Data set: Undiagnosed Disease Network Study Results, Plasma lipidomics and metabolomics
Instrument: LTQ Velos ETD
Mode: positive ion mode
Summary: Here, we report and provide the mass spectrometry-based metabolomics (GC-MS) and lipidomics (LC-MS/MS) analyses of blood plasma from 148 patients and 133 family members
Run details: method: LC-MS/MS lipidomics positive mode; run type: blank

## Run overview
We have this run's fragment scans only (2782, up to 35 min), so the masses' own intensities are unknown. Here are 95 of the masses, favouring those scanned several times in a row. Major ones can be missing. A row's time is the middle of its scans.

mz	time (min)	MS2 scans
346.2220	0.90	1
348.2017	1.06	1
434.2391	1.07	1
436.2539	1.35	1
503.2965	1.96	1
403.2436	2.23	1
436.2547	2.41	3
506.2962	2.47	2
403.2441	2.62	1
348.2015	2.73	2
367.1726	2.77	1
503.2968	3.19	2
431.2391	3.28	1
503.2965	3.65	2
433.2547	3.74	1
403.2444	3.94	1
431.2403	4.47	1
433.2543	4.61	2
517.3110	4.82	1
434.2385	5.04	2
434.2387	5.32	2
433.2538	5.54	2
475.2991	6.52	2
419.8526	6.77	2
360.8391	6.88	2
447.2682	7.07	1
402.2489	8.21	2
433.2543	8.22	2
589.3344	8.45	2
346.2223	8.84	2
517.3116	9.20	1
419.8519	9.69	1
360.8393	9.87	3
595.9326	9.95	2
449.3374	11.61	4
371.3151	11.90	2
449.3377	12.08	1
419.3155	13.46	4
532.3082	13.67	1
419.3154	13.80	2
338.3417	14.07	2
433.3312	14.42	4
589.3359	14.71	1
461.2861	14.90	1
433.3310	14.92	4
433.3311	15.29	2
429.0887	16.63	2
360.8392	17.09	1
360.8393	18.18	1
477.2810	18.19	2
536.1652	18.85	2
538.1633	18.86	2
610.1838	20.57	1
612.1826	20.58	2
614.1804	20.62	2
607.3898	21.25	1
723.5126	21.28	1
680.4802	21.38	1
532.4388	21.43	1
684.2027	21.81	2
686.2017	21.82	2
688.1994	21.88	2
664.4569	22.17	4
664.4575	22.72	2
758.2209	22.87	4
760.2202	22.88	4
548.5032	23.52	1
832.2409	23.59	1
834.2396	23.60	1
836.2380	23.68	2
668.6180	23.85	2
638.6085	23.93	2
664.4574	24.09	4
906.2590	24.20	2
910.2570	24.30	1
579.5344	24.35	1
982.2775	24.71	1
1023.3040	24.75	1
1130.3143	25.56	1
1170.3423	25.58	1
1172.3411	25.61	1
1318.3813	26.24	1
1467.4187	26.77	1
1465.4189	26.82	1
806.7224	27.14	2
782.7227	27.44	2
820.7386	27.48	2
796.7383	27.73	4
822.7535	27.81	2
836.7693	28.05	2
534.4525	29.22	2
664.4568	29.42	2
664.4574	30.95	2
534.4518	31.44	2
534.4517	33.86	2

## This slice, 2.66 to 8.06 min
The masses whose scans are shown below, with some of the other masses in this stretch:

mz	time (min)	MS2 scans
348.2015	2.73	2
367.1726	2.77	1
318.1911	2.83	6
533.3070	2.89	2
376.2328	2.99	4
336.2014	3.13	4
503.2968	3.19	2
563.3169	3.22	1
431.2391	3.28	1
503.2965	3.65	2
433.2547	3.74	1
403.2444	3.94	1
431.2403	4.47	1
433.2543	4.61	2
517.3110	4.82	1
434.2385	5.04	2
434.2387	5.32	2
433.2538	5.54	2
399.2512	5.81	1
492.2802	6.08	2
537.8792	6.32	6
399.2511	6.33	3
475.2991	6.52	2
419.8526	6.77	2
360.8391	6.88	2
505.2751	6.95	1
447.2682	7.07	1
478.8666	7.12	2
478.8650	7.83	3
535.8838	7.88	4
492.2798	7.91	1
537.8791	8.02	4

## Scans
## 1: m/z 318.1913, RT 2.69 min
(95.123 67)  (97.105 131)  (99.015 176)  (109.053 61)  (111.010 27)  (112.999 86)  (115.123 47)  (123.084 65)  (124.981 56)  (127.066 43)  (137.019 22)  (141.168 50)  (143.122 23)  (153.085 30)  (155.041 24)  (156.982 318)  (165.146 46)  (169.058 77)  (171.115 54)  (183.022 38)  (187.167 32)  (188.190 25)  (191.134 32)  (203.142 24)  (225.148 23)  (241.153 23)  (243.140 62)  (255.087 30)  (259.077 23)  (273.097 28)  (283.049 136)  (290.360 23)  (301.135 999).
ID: Ion formula C15H28NO6+; adduct and structure open. This scan alone may not settle the call. Some main peaks are unassigned, so the spectrum may be mixed.

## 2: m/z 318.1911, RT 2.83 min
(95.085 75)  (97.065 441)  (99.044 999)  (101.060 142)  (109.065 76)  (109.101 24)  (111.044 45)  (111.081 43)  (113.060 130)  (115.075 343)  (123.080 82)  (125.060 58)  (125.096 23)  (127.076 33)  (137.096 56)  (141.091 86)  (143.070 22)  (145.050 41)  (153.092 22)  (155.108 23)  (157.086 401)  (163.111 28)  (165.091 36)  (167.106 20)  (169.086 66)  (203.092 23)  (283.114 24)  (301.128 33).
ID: Likely formula C15H24O6 ([M+NH4]+, ion C15H28NO6+).
Assigned peaks:
  m/z 95.085 C7H11+
  m/z 97.065 C6H9O+
  m/z 99.044 C5H7O2+
  m/z 101.060 C5H9O2+
  m/z 109.065 C7H9O+
  m/z 111.044 C6H7O2+
  m/z 111.081 C7H11O+
  m/z 113.060 C6H9O2+
  m/z 115.075 C6H11O2+
  m/z 123.080 C8H11O+
  m/z 125.060 C7H9O2+
  m/z 137.096 C9H13O+
  m/z 141.091 C8H13O2+
  m/z 145.050 C6H9O4+
  m/z 157.086 C8H13O3+
  m/z 169.086 C9H13O3+
Candidates for C15H24O6 [M+NH4]+, with the chance of each:
  CC=COC1C(C2COC(C)(C)O2)OC2OC(C)(C)OC21 (0.11)
  not listed (0.89)

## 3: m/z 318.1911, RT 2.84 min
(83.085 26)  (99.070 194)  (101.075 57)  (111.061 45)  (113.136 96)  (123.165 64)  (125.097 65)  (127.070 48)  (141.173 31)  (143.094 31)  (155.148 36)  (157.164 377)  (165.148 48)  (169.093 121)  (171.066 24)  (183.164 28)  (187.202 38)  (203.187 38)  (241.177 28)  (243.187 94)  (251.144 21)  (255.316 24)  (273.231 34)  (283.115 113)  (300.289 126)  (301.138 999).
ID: Ion formula C15H28NO6+; adduct and structure open. This scan alone may not settle the call. Some main peaks are unassigned, so the spectrum may be mixed.

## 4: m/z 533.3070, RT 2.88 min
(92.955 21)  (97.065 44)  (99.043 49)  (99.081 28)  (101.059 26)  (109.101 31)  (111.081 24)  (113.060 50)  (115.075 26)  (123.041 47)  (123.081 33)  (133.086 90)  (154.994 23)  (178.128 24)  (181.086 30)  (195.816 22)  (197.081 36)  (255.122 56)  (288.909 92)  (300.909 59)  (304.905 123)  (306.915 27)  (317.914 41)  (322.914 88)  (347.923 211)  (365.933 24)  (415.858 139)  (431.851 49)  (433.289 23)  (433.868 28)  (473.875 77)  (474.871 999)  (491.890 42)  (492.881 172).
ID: Fragments with one fitting formula: 133.086 C6H13O3+, 113.060 C6H9O2+. No formula scored well. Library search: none.

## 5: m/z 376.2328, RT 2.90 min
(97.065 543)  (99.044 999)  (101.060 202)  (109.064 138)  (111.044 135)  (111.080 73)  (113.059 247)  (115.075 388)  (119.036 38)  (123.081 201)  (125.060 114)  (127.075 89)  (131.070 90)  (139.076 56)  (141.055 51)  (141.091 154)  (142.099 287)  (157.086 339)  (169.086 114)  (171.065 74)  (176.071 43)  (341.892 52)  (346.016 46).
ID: Likely formula C18H30O7 ([M+NH4]+, ion C18H34NO7+). Another ion of the same compound would help confirm this.
Assigned peaks:
  m/z 97.065 C6H9O+
  m/z 99.044 C5H7O2+
  m/z 101.060 C5H9O2+
  m/z 109.064 C7H9O+
  m/z 111.044 C6H7O2+
  m/z 111.080 C7H11O+
  m/z 113.059 C6H9O2+
  m/z 115.075 C6H11O2+
  m/z 123.081 C8H11O+
  m/z 125.060 C7H9O2+
  m/z 127.075 C7H11O2+
  m/z 131.070 C6H11O3+
  m/z 139.076 C8H11O2+
  m/z 141.055 C7H9O3+
  m/z 141.091 C8H13O2+
  m/z 157.086 C8H13O3+
  m/z 169.086 C9H13O3+
  m/z 171.065 C8H11O4+
  m/z 176.071 C10H10NO2+

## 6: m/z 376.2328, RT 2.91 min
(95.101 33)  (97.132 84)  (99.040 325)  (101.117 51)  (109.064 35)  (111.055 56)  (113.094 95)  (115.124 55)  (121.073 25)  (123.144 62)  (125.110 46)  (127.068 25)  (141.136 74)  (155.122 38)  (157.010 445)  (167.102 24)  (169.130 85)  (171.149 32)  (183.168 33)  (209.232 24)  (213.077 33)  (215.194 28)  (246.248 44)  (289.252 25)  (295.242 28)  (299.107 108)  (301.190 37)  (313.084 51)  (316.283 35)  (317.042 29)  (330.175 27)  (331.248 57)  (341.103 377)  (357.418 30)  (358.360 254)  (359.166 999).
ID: Best ion formula, uncertain: C18H34NO7+. Another ion of the same compound would help confirm this. Some main peaks are unassigned, so the spectrum may be mixed.

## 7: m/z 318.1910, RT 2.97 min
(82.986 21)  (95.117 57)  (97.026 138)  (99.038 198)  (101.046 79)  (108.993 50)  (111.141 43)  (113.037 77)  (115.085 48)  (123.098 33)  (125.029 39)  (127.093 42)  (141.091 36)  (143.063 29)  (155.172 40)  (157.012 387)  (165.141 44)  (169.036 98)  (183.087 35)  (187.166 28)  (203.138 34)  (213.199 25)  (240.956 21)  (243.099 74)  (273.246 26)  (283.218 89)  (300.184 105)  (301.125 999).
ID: Ion formula C15H28NO6+; adduct and structure open. This scan alone may not settle the call. Some main peaks are unassigned, so the spectrum may be mixed.

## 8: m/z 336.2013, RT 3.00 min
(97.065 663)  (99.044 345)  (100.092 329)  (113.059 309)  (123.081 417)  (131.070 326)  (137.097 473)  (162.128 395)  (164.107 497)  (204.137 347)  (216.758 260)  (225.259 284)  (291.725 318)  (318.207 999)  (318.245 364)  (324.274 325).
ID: Ion formula C15H30NO7+; adduct and structure open. Another ion of the same compound would help confirm this.
Assigned peaks:
  m/z 97.065 C6H9O+
  m/z 99.044 C5H7O2+
  m/z 113.059 C6H9O2+
  m/z 131.070 C6H11O3+
  m/z 137.097 C9H13O+
  m/z 162.128 C11H16N+
  m/z 164.107 C10H14NO+
  m/z 204.137 C13H18NO+

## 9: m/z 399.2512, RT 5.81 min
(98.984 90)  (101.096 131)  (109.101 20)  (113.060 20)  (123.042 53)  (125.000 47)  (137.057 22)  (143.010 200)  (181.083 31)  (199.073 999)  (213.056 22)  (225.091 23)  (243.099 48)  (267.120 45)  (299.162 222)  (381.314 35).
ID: Formula C18H39O7P, ion [M+H]+. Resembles Tri(butoxyethyl)phosphate (CCCCOCCOP(=O)(OCCOCCCC)OCCOCCCC) but not peak for peak; possibly an isomer. Compound class: Organic phosphoric acids and derivatives.
Assigned peaks:
  m/z 98.984 H4O4P+
  m/z 101.096 C6H13O+
  m/z 125.000 C2H6O4P+
  m/z 143.010 C2H8O5P+
  m/z 199.073 C6H16O5P+
  m/z 243.099 C8H20O6P+
  m/z 299.162 C12H28O6P+

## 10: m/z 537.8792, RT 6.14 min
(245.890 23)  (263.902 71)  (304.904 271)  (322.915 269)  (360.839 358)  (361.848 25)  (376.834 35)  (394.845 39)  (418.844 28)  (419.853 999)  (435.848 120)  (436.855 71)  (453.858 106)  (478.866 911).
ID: Reads as inorganic or metal-containing ion.

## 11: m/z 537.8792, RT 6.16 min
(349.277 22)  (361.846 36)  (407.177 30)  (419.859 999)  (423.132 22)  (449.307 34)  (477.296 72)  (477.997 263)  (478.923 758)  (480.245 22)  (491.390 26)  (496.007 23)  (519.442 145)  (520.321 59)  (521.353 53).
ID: Reads as inorganic or metal-containing ion. This scan alone may not settle the call.

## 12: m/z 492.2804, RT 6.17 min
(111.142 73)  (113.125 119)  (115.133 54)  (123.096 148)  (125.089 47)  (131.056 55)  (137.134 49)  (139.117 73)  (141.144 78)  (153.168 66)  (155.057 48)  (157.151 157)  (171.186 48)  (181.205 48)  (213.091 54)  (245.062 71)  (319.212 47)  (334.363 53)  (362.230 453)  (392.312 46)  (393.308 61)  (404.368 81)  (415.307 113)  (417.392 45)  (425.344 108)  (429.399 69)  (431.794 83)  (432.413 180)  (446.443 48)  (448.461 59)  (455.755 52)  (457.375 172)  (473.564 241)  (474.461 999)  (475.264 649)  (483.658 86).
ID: Ion formula C23H42NO10+; adduct and structure open. This scan alone may not settle the call.

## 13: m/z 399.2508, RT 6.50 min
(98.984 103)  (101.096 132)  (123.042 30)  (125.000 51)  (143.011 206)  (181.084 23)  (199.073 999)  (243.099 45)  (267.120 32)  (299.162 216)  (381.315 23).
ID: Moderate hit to Tri(butoxyethyl)phosphate, CCCCOCCOP(=O)(OCCOCCCC)OCCOCCCC; C18H39O7P as [M+H]+. The formula is firmer than the structure.
Assigned peaks:
  m/z 98.984 H4O4P+
  m/z 101.096 C6H13O+
  m/z 125.000 C2H6O4P+
  m/z 143.011 C2H8O5P+
  m/z 199.073 C6H16O5P+
  m/z 243.099 C8H20O6P+
  m/z 299.162 C12H28O6P+

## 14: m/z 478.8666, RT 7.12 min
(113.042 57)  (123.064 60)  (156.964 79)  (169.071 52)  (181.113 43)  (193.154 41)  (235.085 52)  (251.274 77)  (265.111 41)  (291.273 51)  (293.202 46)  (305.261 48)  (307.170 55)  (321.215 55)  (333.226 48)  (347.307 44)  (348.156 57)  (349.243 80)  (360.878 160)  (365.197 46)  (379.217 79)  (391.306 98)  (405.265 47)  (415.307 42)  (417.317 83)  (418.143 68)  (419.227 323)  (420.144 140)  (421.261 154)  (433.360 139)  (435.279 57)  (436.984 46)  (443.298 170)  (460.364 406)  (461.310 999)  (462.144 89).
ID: Reads as inorganic or metal-containing ion. This scan alone may not settle the call.

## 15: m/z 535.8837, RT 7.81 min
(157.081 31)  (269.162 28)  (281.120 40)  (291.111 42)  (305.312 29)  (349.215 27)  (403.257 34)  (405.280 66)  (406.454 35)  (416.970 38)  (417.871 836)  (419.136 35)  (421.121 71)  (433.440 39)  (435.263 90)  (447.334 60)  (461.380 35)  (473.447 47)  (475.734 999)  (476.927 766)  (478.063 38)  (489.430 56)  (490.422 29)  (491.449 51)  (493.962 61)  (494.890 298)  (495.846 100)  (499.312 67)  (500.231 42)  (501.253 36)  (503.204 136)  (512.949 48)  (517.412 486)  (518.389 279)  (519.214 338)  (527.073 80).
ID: Reads as inorganic or metal-containing ion. This scan alone may not settle the call.

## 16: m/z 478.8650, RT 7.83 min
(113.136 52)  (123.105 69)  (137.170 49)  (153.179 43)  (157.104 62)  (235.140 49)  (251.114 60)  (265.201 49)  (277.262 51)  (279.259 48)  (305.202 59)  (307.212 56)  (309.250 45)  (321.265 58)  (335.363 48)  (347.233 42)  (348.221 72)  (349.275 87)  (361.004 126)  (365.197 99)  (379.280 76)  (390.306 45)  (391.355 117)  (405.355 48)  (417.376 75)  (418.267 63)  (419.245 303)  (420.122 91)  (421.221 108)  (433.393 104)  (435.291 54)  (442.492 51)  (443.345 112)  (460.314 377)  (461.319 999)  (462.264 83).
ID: Reads as inorganic or metal-containing ion. This scan alone may not settle the call.

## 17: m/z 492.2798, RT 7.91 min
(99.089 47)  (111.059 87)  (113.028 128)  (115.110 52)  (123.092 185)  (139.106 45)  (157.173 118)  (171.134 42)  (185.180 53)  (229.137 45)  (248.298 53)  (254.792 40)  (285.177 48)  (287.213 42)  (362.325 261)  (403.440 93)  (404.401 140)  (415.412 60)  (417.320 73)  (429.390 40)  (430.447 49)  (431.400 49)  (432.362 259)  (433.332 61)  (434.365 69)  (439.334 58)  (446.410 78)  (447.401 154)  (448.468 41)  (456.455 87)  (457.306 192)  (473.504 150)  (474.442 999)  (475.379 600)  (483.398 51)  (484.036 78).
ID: Ion formula C23H42NO10+; adduct and structure open. This scan alone may not settle the call.

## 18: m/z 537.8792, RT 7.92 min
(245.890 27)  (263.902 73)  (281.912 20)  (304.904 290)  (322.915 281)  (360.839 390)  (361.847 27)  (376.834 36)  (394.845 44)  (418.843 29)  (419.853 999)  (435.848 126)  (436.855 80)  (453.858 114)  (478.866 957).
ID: Reads as inorganic or metal-containing ion.

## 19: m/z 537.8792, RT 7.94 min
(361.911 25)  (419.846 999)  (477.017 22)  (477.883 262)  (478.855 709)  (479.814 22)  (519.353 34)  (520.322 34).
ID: Reads as inorganic or metal-containing ion. This scan alone may not settle the call.

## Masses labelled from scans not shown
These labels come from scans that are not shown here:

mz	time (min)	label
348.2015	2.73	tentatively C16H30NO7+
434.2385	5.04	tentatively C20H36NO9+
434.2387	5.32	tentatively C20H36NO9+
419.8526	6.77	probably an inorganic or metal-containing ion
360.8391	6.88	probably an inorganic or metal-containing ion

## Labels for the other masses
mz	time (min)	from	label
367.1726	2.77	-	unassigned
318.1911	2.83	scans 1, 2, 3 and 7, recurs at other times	probably C15H24O6 [M+NH4]+ (perhaps background, or a peak's tail)
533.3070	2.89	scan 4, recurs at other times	unassigned (perhaps background, or a peak's tail)
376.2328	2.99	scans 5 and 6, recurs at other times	probably C18H30O7 [M+NH4]+ (perhaps background, or a peak's tail)
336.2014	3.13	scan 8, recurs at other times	probably C15H30NO7+ (perhaps background, or a peak's tail)
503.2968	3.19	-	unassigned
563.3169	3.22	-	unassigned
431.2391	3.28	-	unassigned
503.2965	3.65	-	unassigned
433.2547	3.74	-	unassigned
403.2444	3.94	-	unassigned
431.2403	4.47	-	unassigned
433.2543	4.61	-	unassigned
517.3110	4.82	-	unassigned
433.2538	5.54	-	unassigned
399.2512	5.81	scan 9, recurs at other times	tentatively Tri(butoxyethyl)phosphate or an isomer, C18H39O7P [M+H]+, usually a lab contaminant (perhaps background, or a peak's tail)
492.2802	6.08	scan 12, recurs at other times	probably C23H42NO10+ (perhaps background, or a peak's tail)
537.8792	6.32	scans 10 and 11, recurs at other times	probably an inorganic or metal-containing ion (perhaps background, or a peak's tail)
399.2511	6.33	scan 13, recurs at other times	tentatively Tri(butoxyethyl)phosphate or an isomer, C18H39O7P [M+H]+, usually a lab contaminant (perhaps background, or a peak's tail)
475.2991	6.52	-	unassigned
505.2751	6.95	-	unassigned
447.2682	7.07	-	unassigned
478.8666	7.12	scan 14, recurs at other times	probably an inorganic or metal-containing ion (perhaps background, or a peak's tail)
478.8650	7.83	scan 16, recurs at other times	probably an inorganic or metal-containing ion (perhaps background, or a peak's tail)
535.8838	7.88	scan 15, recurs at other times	probably an inorganic or metal-containing ion (perhaps background, or a peak's tail)
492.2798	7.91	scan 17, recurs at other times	probably C23H42NO10+ (perhaps background, or a peak's tail)
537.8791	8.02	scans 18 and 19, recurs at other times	probably an inorganic or metal-containing ion (perhaps background, or a peak's tail)